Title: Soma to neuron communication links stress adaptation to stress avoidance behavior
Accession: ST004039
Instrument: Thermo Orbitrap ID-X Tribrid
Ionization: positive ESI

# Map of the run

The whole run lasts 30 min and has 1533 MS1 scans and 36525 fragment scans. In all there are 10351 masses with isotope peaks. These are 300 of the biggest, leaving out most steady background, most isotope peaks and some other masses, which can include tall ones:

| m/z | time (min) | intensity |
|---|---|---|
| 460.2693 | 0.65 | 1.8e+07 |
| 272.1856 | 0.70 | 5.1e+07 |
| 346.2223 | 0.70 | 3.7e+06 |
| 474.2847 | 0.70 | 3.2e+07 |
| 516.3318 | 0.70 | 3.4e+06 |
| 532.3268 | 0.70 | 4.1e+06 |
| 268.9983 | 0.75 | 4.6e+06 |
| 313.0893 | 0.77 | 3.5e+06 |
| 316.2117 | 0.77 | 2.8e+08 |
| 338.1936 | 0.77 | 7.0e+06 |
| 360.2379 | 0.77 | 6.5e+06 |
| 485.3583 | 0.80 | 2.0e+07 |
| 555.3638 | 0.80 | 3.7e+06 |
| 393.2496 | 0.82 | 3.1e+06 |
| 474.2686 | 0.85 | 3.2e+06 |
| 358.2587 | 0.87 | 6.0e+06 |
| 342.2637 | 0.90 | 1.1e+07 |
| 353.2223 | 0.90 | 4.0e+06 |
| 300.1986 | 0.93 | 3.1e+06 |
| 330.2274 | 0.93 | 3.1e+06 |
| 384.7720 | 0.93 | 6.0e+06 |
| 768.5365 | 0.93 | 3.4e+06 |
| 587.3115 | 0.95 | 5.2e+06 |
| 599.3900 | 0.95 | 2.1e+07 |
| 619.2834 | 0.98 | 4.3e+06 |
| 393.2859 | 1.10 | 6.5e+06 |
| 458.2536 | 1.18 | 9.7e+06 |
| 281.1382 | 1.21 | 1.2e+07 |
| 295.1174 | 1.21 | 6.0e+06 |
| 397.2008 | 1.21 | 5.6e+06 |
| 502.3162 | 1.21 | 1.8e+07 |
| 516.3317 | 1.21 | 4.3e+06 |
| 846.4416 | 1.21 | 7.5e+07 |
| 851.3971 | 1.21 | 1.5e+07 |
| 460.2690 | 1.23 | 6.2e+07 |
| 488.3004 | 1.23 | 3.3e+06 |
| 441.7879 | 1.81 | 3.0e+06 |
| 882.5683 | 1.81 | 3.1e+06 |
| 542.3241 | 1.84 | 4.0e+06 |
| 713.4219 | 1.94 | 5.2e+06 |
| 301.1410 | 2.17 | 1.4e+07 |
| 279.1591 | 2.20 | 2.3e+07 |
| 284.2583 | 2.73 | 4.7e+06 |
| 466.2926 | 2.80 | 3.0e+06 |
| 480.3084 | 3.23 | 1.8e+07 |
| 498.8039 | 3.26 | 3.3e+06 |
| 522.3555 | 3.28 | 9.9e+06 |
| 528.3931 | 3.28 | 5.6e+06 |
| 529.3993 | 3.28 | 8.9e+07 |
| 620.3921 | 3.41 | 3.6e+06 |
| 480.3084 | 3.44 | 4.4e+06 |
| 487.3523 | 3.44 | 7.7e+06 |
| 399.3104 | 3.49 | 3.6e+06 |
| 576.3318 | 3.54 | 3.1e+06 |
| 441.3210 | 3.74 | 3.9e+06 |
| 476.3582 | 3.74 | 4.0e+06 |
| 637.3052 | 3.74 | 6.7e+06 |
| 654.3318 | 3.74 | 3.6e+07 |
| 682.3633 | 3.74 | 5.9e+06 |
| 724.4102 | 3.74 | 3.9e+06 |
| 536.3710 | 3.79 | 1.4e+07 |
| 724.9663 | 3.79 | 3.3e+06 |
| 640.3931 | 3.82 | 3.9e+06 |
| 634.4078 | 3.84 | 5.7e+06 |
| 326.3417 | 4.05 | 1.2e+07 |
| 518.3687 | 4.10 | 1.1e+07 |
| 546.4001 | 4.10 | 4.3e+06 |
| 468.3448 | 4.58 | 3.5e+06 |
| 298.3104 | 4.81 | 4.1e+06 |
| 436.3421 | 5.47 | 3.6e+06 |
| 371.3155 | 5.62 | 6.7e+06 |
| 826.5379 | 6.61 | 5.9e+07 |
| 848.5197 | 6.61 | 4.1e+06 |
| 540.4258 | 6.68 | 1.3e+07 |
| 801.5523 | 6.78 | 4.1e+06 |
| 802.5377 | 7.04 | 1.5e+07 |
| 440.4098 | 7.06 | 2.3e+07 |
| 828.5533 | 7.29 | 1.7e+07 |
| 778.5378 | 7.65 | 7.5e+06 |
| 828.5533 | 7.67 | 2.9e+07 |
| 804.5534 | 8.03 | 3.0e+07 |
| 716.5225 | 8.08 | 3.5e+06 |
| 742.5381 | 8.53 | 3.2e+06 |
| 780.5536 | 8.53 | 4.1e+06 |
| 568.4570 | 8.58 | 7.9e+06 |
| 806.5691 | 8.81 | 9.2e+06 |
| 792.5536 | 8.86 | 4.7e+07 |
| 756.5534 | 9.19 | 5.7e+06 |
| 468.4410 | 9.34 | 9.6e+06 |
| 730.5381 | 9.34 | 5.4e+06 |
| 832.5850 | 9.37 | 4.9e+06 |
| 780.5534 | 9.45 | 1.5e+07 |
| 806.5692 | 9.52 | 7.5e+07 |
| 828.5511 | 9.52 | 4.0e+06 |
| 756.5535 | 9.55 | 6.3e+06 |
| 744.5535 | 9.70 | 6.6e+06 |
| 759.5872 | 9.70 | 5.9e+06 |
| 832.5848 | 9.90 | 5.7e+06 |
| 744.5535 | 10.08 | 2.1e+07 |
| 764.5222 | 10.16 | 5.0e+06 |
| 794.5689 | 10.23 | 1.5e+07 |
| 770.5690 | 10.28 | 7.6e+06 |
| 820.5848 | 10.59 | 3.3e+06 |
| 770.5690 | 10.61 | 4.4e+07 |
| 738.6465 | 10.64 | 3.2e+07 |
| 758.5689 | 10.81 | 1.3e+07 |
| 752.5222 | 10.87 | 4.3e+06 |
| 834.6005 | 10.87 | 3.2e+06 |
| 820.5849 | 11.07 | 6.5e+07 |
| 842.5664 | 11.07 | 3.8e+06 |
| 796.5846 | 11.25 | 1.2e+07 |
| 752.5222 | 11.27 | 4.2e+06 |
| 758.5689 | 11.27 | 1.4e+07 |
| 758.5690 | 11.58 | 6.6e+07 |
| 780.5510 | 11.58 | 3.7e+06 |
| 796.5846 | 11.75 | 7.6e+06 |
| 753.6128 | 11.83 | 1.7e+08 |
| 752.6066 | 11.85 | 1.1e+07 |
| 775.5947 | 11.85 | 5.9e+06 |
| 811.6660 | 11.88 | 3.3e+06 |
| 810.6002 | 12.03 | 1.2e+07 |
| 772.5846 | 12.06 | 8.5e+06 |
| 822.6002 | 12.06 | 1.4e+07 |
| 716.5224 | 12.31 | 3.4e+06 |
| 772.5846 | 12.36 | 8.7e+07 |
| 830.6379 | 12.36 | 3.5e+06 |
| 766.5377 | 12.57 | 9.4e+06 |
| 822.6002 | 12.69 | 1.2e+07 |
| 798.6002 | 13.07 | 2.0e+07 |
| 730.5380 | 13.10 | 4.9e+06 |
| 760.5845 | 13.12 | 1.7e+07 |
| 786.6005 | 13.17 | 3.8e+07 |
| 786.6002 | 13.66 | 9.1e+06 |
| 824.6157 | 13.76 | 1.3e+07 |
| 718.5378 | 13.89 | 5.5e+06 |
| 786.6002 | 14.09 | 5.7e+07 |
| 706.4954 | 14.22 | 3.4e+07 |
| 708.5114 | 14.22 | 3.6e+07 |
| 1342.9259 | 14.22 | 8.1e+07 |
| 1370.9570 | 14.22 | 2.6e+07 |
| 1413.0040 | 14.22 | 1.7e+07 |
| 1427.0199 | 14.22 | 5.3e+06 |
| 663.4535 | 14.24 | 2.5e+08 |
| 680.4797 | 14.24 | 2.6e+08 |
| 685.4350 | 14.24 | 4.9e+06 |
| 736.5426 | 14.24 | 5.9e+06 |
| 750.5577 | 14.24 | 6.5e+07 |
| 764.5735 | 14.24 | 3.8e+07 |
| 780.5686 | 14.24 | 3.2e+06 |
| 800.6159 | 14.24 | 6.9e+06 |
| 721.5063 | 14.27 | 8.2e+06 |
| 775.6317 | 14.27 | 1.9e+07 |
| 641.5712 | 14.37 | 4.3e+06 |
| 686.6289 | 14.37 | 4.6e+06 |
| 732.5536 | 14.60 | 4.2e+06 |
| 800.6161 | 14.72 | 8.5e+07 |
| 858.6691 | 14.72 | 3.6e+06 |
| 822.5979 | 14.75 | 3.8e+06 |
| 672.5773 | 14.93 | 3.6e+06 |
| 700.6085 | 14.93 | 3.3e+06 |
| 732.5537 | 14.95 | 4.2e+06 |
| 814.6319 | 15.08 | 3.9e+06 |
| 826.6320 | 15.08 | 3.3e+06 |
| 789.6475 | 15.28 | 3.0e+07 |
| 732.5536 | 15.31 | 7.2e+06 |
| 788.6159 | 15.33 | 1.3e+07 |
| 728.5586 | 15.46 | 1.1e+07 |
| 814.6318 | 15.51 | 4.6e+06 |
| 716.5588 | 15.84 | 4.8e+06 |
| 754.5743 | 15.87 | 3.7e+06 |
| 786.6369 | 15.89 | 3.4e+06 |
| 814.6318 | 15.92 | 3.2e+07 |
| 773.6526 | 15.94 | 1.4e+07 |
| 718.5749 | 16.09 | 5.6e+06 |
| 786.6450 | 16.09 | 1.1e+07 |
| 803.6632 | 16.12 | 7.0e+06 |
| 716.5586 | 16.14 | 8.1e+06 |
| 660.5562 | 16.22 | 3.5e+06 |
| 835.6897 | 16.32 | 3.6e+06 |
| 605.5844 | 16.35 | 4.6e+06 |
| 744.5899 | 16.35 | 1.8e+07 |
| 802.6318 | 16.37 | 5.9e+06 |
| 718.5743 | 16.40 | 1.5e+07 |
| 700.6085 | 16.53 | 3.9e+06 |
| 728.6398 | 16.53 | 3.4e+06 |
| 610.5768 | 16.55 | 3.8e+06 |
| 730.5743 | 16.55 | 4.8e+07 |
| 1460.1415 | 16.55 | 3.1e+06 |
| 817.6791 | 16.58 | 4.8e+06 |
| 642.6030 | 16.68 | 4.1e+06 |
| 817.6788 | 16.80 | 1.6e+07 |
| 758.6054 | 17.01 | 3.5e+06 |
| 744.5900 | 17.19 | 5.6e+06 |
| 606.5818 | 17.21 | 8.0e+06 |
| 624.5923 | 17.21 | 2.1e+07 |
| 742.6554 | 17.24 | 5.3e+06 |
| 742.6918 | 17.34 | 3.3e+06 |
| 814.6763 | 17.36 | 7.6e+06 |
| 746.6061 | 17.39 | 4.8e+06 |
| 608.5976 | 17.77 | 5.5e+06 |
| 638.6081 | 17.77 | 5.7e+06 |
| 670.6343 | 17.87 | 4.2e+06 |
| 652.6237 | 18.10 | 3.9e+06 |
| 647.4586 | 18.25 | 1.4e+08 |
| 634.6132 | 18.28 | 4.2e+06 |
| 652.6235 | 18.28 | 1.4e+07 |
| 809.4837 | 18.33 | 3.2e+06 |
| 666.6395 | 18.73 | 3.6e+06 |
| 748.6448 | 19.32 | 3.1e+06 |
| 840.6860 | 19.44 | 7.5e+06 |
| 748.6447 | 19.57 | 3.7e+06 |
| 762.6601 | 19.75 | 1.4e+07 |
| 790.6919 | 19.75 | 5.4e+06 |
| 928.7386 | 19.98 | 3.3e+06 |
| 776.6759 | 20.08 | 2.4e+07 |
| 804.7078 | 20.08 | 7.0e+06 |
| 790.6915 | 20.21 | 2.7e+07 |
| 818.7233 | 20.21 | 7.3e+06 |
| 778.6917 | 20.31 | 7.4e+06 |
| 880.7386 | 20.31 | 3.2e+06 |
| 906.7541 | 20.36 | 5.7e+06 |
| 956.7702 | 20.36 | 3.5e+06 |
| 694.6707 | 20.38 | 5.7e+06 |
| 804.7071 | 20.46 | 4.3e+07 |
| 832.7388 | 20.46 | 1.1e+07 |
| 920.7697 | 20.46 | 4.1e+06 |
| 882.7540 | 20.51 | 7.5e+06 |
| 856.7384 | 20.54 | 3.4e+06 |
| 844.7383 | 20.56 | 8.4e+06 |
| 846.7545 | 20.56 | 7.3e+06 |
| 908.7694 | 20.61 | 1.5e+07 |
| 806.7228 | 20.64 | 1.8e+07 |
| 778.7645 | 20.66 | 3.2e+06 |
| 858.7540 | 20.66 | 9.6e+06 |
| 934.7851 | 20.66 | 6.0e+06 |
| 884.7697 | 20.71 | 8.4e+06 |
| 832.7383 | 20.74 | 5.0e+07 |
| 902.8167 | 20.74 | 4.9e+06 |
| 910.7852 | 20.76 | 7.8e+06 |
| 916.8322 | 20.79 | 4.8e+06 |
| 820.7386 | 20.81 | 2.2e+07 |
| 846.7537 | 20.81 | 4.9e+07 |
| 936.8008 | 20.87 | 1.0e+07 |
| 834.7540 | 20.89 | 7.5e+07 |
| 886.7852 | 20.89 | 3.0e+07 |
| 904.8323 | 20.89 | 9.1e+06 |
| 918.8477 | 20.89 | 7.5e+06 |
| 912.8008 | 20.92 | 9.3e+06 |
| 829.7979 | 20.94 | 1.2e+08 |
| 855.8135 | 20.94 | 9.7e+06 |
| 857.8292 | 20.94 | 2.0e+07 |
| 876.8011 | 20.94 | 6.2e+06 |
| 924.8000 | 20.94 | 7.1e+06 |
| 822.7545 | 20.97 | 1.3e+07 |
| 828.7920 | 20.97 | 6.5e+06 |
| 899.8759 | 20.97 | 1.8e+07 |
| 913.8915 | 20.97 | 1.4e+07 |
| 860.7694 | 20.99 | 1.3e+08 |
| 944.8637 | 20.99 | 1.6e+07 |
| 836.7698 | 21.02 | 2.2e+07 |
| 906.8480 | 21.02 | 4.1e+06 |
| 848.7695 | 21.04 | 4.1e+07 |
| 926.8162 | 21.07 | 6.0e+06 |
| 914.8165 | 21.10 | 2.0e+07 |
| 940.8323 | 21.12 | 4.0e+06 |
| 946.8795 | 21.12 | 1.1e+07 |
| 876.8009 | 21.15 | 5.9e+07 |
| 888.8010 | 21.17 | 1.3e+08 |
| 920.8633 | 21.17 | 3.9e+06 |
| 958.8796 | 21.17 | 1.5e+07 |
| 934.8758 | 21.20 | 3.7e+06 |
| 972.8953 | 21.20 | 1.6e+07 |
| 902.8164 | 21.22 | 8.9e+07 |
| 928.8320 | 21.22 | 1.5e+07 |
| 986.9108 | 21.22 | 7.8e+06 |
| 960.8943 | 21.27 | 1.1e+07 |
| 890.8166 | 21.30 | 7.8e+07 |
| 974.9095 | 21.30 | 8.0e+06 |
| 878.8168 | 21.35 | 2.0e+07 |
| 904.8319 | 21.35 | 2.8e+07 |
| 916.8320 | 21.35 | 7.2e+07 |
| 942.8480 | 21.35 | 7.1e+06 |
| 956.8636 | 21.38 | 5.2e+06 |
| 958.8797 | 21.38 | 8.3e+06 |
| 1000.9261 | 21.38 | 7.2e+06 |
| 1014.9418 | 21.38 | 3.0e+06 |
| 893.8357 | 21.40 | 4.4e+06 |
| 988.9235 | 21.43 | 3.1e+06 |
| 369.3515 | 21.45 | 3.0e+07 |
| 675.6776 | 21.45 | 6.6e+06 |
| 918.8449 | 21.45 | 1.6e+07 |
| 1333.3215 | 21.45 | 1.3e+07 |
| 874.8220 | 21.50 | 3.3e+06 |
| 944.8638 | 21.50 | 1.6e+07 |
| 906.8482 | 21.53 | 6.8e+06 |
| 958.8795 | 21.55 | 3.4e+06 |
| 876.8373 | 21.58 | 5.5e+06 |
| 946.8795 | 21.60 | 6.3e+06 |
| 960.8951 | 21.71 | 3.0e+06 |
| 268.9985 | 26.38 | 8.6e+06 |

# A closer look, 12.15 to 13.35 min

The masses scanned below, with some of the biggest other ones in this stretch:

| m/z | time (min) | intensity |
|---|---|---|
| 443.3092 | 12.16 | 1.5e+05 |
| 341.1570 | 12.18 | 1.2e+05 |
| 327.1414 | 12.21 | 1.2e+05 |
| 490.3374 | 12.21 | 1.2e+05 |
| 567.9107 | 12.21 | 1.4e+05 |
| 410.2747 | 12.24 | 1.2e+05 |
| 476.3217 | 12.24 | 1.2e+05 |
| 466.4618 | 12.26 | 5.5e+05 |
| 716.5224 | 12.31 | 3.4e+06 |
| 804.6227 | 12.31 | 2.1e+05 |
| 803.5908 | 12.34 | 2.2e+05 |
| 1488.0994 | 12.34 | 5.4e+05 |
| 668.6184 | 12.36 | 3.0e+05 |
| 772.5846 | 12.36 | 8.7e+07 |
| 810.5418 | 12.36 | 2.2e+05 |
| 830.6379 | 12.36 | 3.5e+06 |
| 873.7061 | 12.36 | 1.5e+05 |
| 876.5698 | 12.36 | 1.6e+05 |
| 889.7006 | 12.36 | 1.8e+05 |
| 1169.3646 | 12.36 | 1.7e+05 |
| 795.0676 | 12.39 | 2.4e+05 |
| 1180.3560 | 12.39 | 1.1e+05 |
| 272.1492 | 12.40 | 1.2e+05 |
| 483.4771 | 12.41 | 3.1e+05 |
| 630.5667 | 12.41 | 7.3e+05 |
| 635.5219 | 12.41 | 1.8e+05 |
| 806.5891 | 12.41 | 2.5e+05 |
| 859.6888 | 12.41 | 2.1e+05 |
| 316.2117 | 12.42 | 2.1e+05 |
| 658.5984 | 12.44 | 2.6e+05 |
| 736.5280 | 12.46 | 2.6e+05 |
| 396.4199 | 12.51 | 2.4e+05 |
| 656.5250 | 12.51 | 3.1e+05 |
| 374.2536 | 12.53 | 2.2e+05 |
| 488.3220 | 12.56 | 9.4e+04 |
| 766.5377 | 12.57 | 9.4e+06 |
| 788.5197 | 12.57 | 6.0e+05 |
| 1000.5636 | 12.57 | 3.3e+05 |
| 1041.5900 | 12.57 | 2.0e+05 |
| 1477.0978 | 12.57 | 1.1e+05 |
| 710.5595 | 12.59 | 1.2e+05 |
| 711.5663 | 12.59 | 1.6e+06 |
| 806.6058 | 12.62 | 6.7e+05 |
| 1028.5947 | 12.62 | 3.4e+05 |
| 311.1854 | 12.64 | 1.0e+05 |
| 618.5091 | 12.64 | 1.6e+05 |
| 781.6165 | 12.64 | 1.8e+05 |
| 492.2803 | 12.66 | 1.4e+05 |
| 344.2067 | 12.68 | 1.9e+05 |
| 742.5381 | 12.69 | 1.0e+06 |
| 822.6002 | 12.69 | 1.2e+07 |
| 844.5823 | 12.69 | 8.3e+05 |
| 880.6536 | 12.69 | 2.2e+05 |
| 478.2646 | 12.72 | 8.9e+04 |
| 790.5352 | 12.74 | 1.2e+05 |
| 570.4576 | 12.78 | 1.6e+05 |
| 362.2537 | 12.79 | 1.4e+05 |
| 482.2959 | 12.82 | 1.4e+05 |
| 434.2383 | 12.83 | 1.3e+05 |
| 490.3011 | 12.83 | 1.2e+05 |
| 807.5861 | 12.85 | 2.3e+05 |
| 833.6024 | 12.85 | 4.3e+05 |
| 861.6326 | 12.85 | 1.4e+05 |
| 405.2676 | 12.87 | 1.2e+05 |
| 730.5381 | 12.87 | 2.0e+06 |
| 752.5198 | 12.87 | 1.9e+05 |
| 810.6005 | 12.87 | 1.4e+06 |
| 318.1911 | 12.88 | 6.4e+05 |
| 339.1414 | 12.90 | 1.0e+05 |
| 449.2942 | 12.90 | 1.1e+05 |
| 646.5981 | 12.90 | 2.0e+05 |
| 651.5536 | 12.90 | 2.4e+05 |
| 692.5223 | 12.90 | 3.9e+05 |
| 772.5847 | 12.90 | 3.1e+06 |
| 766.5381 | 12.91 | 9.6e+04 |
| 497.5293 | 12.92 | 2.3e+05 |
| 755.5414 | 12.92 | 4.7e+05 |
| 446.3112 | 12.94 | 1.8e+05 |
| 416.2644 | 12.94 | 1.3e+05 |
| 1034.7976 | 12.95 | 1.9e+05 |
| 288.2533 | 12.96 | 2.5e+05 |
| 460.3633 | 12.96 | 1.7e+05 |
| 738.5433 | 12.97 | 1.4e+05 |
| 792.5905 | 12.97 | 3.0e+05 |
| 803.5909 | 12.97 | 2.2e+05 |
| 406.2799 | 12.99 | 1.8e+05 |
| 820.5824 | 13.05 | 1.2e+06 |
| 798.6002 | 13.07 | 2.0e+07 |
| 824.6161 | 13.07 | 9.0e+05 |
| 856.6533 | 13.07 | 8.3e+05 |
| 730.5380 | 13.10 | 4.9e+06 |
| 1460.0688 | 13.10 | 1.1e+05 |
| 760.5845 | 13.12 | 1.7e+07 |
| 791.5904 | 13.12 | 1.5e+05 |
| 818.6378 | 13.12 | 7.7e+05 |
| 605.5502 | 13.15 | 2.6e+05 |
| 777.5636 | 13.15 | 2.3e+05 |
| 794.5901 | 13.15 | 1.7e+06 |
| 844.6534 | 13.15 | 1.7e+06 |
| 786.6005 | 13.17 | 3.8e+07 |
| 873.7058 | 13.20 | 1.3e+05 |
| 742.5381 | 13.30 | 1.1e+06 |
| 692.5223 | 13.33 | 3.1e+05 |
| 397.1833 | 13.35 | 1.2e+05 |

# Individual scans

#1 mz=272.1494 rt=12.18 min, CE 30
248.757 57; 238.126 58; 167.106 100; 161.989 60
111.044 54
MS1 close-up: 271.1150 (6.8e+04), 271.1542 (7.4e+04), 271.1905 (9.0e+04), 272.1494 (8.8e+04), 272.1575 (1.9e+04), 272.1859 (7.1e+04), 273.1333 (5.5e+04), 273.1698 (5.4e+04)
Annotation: The ion is C13H22NO5+. This scan alone may not settle the call. Some main peaks are unassigned, so the spectrum may be mixed. The spectrum may be mixed.

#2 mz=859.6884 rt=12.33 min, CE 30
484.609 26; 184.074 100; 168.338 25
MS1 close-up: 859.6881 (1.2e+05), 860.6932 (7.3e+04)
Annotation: C48H96N2O8P+; most likely C48H92NO8P as [M+NH4]+. No structure assigned. This scan alone may not settle the call.
Peak assignments:
184.074 C5H15NO4P+

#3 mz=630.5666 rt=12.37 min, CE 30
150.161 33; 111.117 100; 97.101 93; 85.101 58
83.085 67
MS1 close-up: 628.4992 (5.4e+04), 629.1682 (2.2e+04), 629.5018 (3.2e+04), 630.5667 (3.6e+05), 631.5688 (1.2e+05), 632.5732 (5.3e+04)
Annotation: C37H76NO6+; most likely C37H72O6 as [M+NH4]+. No structure assigned. This scan alone may not settle the call.
Peak assignments:
83.085 C6H11+
85.101 C6H13+
97.101 C7H13+
111.117 C8H15+
Possible structures for C37H72O6 [M+NH4]+ (probability):
14% CC(CCCCCCCCCCCCCCCCCCCCCCCCCCCCC(=O)O)OC1OC(C)C(O)CC1O
86% none of these

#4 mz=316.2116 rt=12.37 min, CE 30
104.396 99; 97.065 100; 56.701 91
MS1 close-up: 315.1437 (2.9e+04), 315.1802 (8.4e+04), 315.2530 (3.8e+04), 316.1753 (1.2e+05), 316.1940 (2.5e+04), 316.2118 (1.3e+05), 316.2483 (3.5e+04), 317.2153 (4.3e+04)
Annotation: Ion formula probably C16H30NO5+. This ion alone may not settle the call. Some main peaks are unassigned, so the spectrum may be mixed. The spectrum may be mixed.

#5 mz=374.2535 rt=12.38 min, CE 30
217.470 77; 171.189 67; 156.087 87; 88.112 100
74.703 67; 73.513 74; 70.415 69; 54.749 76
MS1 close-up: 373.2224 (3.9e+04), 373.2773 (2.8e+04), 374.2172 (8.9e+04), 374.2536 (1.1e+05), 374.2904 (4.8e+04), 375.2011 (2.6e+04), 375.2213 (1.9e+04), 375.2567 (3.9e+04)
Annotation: Ion formula probably C19H36NO6+. This scan alone may not settle the call. Some main peaks are unassigned, so the spectrum may be mixed. The spectrum may be mixed.

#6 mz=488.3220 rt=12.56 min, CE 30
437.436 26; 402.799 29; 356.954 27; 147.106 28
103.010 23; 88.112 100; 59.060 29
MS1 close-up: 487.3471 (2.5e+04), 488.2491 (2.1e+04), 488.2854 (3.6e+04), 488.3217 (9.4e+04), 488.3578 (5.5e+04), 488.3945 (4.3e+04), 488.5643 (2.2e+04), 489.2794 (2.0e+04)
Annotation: Low-mass fragments fit 88.112 C5H14N+, 59.060 C2H7N2+. No formula scored well. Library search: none. The spectrum may be mixed.

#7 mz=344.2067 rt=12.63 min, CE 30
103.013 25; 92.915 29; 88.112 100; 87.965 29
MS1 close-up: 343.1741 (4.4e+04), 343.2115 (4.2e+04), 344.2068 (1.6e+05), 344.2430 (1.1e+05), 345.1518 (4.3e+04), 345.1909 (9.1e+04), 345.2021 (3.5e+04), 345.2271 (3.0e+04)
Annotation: The ion is C17H30NO6+. This ion alone may not settle the call.
Peak assignments:
88.112 C5H14N+

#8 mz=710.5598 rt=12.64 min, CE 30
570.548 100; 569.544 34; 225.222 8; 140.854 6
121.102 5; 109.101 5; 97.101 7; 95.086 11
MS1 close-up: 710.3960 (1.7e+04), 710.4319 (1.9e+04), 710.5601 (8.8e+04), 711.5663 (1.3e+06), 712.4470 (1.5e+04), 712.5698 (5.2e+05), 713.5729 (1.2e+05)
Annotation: Low-mass fragments fit 109.101 C8H13+, 97.101 C7H13+, 95.086 C7H11+. No formula scored well. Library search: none.

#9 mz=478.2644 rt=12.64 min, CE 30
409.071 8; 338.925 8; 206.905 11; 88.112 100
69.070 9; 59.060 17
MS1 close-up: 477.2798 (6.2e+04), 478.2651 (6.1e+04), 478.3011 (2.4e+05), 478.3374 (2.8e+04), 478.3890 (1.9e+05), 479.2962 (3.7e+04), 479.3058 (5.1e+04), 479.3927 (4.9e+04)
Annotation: Low-mass fragments fit 88.112 C5H14N+, 59.060 C2H7N2+. No formula scored well. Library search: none. The spectrum may be mixed.

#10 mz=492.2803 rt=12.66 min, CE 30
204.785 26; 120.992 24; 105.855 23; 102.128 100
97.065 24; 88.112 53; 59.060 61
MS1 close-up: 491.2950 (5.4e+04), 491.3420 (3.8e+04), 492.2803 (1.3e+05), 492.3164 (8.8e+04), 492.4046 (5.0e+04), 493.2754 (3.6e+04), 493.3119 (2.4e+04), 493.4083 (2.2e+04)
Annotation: Low-mass fragments fit 102.128 C6H16N+, 97.065 C6H9O+, 88.112 C5H14N+, 59.060 C2H7N2+. No formula scored well. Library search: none. The spectrum may be mixed.

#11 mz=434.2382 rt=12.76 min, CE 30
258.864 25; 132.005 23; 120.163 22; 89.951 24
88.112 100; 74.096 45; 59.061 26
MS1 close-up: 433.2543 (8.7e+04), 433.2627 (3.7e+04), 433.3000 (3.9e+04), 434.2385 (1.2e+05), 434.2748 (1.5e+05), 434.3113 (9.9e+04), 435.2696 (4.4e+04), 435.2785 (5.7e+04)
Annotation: Low-mass fragments fit 88.112 C5H14N+, 74.096 C4H12N+, 59.061 C2H7N2+. No formula scored well. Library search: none. The spectrum may be mixed.

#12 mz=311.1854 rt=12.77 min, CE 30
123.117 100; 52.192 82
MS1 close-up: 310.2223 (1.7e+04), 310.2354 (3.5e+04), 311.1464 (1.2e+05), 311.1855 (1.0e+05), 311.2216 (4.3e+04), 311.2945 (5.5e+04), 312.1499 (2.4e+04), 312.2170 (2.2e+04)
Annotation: Ion formula probably C17H27O5+. This ion alone may not settle the call. The spectrum may be mixed.
Peak assignments:
123.117 C9H15+

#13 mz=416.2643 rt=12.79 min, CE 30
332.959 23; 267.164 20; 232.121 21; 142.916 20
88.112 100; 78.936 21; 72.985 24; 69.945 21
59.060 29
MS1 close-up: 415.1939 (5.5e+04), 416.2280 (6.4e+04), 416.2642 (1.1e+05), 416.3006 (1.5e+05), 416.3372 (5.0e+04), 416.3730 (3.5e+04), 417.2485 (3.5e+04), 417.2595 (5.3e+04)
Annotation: Low-mass fragments fit 88.112 C5H14N+, 59.060 C2H7N2+. No formula scored well. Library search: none. The spectrum may be mixed.

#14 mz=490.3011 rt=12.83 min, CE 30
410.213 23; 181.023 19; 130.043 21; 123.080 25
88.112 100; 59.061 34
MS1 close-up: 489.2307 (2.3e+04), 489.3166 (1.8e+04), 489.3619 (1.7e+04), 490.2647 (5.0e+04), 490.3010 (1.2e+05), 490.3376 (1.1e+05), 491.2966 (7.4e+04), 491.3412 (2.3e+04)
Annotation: Low-mass fragments fit 123.080 C8H11O+, 88.112 C5H14N+, 59.061 C2H7N2+. No formula scored well. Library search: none. The spectrum may be mixed.

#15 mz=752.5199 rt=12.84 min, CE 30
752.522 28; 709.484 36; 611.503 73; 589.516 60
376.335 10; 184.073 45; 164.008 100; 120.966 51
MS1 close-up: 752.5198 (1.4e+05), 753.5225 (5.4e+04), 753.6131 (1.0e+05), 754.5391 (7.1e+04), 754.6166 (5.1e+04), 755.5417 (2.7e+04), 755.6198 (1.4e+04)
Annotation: The ion is C40H76NNaO8P+.
Peak assignments:
164.008 C2H8NNaO4P+
589.516 C36H70NaO4+
752.522 C40H76NNaO8P+ precursor

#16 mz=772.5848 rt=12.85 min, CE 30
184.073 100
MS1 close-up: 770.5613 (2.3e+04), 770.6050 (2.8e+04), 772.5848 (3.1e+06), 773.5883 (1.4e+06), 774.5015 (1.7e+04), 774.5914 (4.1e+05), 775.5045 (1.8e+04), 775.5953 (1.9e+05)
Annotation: C43H83NO8P+; most likely C43H82NO8P as [M+H]+. No structure assigned.
Peak assignments:
184.073 C5H15NO4P+

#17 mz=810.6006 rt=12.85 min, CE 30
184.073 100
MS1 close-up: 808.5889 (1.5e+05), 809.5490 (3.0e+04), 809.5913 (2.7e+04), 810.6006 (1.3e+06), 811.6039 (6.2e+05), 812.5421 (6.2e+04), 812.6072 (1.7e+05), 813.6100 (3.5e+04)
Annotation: Lipid PC 38:4 (C46H84NO8P, [M+H]+); chains and positions are not fixed.
Peak assignments:
184.073 C5H15NO4P+

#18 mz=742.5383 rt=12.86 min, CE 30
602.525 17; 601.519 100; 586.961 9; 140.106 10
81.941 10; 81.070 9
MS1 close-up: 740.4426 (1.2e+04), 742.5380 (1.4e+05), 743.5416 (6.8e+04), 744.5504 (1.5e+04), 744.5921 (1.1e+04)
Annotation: PE 36:3, C41H76NO8P, [M+H]+; phosphatidylethanolamine by its class-specific fragments.
Peak assignments:
81.070 C6H9+
140.106 C8H14NO+
601.519 C39H69O4+

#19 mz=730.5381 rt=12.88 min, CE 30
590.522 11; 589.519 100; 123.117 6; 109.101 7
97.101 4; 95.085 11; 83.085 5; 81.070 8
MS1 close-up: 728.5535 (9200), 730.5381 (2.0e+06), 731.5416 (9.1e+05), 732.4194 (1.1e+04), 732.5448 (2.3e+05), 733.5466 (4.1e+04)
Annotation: Level 3: PE 35:2 | C40H76NO8P | [M+H]+.
Peak assignments:
81.070 C6H9+
83.085 C6H11+
95.085 C7H11+
97.101 C7H13+
109.101 C8H13+
123.117 C9H15+
589.519 C38H69O4+

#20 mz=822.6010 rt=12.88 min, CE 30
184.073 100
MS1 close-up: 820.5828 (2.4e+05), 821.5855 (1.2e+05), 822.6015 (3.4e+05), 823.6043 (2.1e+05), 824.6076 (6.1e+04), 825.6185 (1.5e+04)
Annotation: Ion formula probably C47H85NO8P+.
Peak assignments:
184.073 C5H15NO4P+

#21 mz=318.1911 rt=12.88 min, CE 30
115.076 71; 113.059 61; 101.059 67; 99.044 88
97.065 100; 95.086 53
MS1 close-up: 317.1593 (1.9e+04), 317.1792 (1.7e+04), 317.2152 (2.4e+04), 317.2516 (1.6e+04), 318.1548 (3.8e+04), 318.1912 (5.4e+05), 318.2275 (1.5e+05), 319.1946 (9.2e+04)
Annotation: C15H28NO6+; most likely C15H24O6 as [M+NH4]+. No structure assigned.
Peak assignments:
95.086 C7H11+
97.065 C6H9O+
99.044 C5H7O2+
101.059 C5H9O2+
113.059 C6H9O2+
115.076 C6H11O2+

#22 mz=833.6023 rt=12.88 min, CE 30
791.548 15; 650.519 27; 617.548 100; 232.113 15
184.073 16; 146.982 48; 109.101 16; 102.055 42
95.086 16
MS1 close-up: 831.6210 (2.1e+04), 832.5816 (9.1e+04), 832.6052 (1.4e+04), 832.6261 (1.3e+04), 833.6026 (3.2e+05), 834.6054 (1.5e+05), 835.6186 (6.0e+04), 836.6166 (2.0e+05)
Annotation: Low-mass fragments fit 109.101 C8H13+, 102.055 C4H8NO2+, 95.086 C7H11+. No formula scored well. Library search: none.

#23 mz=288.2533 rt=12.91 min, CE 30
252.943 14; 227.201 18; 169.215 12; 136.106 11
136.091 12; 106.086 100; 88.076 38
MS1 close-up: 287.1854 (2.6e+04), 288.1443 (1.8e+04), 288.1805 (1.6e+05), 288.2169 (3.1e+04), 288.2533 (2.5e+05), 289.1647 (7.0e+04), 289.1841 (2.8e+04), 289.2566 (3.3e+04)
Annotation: Lauryl diethanolamide, CCCCCCCCCCCC(=O)N(CCO)CCO or a close isomer (C16H33NO3, [M+H]+).
Peak assignments:
88.076 C4H10NO+
106.086 C4H12NO2+
227.201 C14H27O2+ (loss of C2H7NO)
Possible structures for C16H33NO3 [M+H]+ (probability):
15% Lauryl diethanolamide, CCCCCCCCCCCC(=O)N(CCO)CCO
85% none of these

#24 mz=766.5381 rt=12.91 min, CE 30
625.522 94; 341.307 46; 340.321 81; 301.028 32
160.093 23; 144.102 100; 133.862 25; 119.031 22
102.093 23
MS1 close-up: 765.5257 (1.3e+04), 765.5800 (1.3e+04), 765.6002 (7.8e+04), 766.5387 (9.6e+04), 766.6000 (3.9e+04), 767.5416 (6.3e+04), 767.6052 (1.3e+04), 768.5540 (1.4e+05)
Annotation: C43H77NO8P+; most likely C43H76NO8P as [M+H]+. No structure assigned.
Peak assignments:
144.102 C7H14NO2+
340.321 C21H42NO2+
341.307 C24H39N+•

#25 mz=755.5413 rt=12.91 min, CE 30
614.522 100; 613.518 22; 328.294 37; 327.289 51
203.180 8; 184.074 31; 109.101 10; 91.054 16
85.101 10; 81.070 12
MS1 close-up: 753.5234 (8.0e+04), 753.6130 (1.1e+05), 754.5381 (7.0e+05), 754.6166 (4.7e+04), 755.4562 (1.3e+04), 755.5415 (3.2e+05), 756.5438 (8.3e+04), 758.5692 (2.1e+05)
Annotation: The ion is C42H77NO8P+. What was isolated is the M+1 isotope of that ion.

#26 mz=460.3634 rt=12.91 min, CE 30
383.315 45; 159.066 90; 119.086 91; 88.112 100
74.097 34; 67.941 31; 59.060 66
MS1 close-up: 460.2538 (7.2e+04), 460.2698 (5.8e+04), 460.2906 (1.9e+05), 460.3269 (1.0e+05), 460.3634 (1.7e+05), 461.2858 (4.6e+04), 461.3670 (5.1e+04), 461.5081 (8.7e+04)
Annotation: The ion is C25H50NO6+.
Peak assignments:
119.086 C9H11+
159.066 C7H11O4+
383.315 C23H43O4+ (loss of C2H7NO2)

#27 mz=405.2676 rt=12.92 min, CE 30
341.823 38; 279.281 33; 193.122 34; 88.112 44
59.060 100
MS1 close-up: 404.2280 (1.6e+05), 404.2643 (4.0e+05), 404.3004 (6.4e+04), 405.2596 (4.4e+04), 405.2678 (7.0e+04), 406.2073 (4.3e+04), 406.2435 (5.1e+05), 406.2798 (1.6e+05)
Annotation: Ion formula probably C20H38NO7+. What was isolated is the M+1 isotope of that ion. The spectrum may be mixed.

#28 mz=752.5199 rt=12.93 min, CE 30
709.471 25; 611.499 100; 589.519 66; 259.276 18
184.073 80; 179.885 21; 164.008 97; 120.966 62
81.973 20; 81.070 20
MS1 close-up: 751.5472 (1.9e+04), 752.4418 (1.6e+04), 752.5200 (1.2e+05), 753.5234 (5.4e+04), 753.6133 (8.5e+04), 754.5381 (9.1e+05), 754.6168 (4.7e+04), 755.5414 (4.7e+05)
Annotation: The ion is C40H76NNaO8P+. Class: Glycerophospholipids.
Peak assignments:
81.070 C6H9+
164.008 C2H8NNaO4P+
589.519 C38H69O4+
611.499 C38H68NaO4+

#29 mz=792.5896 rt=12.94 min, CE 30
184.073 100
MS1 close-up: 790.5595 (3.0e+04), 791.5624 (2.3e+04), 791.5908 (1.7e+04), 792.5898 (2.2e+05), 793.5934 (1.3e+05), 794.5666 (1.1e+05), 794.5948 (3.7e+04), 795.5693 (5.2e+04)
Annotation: Level 3: PC O-38:6 | C46H82NO7P | [M+H]+. Sum composition; the individual chains are not resolved.
Peak assignments:
184.073 C5H15NO4P+

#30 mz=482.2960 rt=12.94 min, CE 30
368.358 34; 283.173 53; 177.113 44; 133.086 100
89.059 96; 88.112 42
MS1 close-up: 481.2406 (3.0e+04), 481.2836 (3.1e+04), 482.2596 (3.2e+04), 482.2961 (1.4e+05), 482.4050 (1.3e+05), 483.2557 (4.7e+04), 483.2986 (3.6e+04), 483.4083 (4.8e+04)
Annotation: The ion is C22H44NO10+.
Peak assignments:
88.112 C5H14N+
89.059 C4H9O2+
133.086 C6H13O3+
177.113 C8H17O4+

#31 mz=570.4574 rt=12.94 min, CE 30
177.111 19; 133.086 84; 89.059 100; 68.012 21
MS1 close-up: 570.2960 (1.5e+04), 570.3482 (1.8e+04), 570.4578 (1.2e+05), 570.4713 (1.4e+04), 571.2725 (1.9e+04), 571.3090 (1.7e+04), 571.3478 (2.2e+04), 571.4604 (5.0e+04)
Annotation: The ion is C29H64NO9+. Class: Organooxygen compounds.
Peak assignments:
89.059 C4H9O2+
133.086 C6H13O3+

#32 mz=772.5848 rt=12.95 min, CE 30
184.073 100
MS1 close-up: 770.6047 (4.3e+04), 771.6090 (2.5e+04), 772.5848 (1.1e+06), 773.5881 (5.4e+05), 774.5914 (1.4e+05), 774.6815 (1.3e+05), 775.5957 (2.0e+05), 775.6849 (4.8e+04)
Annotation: C43H83NO8P+; most likely C43H82NO8P as [M+H]+. No structure assigned.
Peak assignments:
184.073 C5H15NO4P+

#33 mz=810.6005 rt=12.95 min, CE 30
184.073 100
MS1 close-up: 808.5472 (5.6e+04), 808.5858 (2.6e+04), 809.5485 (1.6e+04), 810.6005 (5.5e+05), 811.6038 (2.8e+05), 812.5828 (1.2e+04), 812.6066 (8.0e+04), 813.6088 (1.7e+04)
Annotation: C46H85NO8P+; most likely C46H84NO8P as [M+H]+. No structure assigned.
Peak assignments:
184.073 C5H15NO4P+

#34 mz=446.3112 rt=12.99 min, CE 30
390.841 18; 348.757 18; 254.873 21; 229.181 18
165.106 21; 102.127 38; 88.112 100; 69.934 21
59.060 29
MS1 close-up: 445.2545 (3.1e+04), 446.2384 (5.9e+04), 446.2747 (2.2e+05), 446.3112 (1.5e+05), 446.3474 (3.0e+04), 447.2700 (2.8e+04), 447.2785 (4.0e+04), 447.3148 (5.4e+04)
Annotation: Low-mass fragments fit 102.127 C6H16N+, 88.112 C5H14N+, 59.060 C2H7N2+. No formula scored well. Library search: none. The spectrum may be mixed.

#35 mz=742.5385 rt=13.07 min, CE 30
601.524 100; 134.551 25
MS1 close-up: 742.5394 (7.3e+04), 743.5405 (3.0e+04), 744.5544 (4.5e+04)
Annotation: Ion formula probably C41H77NO8P+. This scan alone may not settle the call.

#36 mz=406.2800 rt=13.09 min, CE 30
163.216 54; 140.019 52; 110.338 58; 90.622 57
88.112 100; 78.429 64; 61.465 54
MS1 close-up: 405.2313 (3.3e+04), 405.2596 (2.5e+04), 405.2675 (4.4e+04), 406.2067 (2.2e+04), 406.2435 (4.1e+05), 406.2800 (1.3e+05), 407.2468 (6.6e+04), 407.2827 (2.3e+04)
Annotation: Ion formula probably C20H40NO7+. This scan alone may not settle the call. Some main peaks are unassigned, so the spectrum may be mixed. The spectrum may be mixed.

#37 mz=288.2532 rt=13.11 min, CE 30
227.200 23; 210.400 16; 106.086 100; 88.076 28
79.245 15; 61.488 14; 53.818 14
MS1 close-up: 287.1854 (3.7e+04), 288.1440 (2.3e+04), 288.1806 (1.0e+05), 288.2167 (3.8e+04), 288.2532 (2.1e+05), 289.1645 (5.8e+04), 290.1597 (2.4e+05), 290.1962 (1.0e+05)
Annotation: Lauryl diethanolamide, CCCCCCCCCCCC(=O)N(CCO)CCO or a close isomer (C16H33NO3, [M+H]+).
Peak assignments:
88.076 C4H10NO+
106.086 C4H12NO2+
227.200 C14H27O2+ (loss of C2H7NO)
Possible structures for C16H33NO3 [M+H]+ (probability):
16% Lauryl diethanolamide, CCCCCCCCCCCC(=O)N(CCO)CCO
84% none of these

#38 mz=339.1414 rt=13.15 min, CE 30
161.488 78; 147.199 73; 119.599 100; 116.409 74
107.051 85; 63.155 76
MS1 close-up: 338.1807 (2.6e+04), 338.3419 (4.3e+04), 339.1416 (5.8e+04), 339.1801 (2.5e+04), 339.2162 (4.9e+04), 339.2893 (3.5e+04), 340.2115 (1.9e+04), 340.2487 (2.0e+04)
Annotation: Ion formula probably C15H24NaO7+. This ion alone may not settle the call. Some main peaks are unassigned, so the spectrum may be mixed. The spectrum may be mixed.

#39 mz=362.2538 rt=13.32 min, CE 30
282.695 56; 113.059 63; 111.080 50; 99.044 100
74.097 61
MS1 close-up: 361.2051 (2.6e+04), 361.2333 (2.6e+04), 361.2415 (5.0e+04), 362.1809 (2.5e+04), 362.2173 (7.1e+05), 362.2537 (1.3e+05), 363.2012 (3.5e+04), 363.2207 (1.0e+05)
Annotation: Ion formula probably C18H36NO6+. The spectrum may be mixed.
Peak assignments:
74.097 C4H12N+
99.044 C5H7O2+
111.080 C7H11O+
113.059 C6H9O2+

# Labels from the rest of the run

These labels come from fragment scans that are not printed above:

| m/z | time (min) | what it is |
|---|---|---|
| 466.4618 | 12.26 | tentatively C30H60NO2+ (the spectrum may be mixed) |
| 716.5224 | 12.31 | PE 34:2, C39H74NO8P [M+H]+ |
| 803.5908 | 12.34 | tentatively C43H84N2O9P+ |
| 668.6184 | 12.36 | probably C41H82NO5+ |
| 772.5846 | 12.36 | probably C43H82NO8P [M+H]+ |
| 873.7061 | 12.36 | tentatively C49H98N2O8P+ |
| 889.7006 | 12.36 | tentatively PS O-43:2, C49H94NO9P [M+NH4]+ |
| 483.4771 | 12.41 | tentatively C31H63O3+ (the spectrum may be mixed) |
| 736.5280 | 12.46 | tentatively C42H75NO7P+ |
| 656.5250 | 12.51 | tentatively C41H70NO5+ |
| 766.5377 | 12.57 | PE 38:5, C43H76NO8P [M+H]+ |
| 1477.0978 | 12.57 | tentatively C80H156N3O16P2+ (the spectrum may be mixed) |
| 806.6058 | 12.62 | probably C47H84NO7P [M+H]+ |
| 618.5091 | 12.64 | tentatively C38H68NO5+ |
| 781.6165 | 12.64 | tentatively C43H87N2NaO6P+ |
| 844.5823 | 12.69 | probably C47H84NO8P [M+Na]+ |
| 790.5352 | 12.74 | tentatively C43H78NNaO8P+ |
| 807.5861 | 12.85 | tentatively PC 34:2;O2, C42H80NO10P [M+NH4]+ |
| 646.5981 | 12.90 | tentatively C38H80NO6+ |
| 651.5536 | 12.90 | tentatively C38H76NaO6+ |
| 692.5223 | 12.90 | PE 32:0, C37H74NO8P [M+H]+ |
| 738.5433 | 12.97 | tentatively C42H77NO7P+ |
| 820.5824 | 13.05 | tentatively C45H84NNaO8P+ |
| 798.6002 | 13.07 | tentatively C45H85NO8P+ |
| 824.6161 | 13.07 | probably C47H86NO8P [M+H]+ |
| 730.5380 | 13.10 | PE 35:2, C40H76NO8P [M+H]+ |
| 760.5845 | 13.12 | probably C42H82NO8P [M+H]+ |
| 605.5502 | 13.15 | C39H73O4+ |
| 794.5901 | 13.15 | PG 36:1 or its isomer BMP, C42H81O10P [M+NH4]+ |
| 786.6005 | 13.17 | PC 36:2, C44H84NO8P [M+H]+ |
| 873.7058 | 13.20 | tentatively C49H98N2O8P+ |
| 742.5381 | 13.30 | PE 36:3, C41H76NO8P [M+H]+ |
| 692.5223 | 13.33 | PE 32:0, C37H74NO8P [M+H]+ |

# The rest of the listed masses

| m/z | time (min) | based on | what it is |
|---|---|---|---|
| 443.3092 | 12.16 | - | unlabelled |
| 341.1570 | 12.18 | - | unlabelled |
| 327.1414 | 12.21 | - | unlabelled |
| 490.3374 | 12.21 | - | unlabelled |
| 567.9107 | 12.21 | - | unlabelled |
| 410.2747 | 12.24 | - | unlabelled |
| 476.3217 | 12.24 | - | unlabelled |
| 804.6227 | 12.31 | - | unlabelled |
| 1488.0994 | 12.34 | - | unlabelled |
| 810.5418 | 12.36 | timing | probably [M+K]+ of the molecule that gives 772.5846 (C43H82NO8P) |
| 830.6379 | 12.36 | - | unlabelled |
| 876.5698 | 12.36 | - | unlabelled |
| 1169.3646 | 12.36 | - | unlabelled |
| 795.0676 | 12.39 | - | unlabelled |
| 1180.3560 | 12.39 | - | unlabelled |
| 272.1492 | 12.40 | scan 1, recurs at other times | probably C13H22NO5+ (the spectrum may be mixed) (perhaps background, or a peak's tail) |
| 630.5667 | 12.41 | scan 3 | probably C37H72O6 [M+NH4]+ |
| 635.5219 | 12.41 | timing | probably [M+Na]+ of the molecule that gives 630.5667 (C37H72O6) |
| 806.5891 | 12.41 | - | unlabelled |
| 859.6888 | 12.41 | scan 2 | probably C48H92NO8P [M+NH4]+ |
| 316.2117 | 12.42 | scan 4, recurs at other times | tentatively C16H30NO5+ (the spectrum may be mixed) (perhaps background, or a peak's tail) |
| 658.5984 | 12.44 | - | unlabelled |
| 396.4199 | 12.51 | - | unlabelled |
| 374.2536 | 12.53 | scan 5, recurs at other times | tentatively C19H36NO6+ (the spectrum may be mixed) (perhaps background, or a peak's tail) |
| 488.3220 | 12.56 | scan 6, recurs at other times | unlabelled (perhaps background, or a peak's tail) |
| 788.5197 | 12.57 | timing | probably [M+Na]+ of the molecule that gives 766.5377 (PE 38:5) |
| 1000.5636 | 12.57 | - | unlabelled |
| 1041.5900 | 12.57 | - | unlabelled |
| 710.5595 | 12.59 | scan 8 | unlabelled |
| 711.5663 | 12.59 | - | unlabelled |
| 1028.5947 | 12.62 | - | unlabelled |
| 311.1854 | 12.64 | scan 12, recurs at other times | tentatively C17H27O5+ (the spectrum may be mixed) (perhaps background, or a peak's tail) |
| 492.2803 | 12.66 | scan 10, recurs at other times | unlabelled (perhaps background, or a peak's tail) |
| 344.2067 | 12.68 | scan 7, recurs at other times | probably C17H30NO6+ (perhaps background, or a peak's tail) |
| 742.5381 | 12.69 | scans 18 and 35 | PE 36:3, C41H76NO8P [M+H]+ |
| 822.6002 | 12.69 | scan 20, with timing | probably [M+H]+ of the molecule that gives 844.5823 (C47H84NO8P) |
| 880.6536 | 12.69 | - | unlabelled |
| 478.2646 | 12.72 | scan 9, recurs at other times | unlabelled (perhaps background, or a peak's tail) |
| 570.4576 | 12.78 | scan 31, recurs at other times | C29H64NO9+ (perhaps background, or a peak's tail) |
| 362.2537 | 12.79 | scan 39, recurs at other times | tentatively C18H36NO6+ (the spectrum may be mixed) (perhaps background, or a peak's tail) |
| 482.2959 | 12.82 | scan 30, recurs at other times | C22H44NO10+ (perhaps background, or a peak's tail) |
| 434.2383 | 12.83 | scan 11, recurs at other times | unlabelled (perhaps background, or a peak's tail) |
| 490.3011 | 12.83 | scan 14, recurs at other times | unlabelled (perhaps background, or a peak's tail) |
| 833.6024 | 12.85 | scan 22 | unlabelled |
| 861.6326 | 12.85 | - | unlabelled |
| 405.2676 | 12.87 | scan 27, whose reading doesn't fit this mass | unlabelled |
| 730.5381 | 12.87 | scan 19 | PE 35:2, C40H76NO8P [M+H]+ |
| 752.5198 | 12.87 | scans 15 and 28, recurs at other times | C40H76NNaO8P+ (perhaps background, or a peak's tail) |
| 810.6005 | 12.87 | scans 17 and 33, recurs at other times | PC 38:4, C46H84NO8P [M+H]+ (perhaps background, or a peak's tail) |
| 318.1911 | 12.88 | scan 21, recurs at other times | probably C15H24O6 [M+NH4]+ (perhaps background, or a peak's tail) |
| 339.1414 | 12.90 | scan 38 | tentatively C15H24NaO7+ (the spectrum may be mixed) |
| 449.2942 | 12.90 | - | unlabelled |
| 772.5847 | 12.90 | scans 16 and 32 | probably C43H82NO8P [M+H]+ |
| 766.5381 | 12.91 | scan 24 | probably C43H76NO8P [M+H]+ |
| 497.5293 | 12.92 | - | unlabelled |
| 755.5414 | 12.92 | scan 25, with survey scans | probably an isotope peak of 754.5381 |
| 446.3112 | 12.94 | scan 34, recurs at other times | unlabelled (perhaps background, or a peak's tail) |
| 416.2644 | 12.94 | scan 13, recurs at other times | unlabelled (perhaps background, or a peak's tail) |
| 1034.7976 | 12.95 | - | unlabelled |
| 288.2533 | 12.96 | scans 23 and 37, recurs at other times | Lauryl diethanolamide or an isomer, C16H33NO3 [M+H]+, usually a lab contaminant (perhaps background, or a peak's tail) |
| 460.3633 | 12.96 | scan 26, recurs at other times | C25H50NO6+ (perhaps background, or a peak's tail) |
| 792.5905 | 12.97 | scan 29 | PC O-38:6, C46H82NO7P [M+H]+ |
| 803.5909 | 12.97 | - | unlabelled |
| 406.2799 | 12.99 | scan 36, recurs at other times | tentatively C20H40NO7+ (the spectrum may be mixed) (perhaps background, or a peak's tail) |
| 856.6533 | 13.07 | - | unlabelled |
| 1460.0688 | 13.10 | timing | probably [2M+H]+ of the molecule that gives 730.5380 (PE 35:2) |
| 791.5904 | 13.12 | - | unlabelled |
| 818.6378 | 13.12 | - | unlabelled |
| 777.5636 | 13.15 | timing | probably [M+H]+ of the molecule that gives 794.5901 (PG 36:1 or its isomer BMP) |
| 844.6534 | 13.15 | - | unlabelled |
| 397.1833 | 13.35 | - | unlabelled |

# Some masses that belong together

- At 12.36 min, 2 masses probably come from one molecule, C43H82NO8P: 772.5846 [M+H]+ and 810.5418 [M+K]+.
- At 12.41 min, 2 masses probably come from one molecule, C37H72O6: 630.5667 [M+NH4]+ and 635.5219 [M+Na]+.
- At 12.57 min, 2 masses probably come from one molecule, PE 38:5 (C43H76NO8P): 766.5377 [M+H]+ and 788.5197 [M+Na]+.
- At 12.69 min, 2 masses probably come from one molecule, C47H84NO8P: 844.5823 [M+Na]+ and 822.6002 [M+H]+.
- At 13.10 min, 2 masses probably come from one molecule, PE 35:2 (C40H76NO8P): 730.5380 [M+H]+ and 1460.0688 [2M+H]+.
- At 13.15 min, 2 masses probably come from one molecule, PG 36:1 or its isomer BMP (C42H81O10P): 794.5901 [M+NH4]+ and 777.5636 [M+H]+.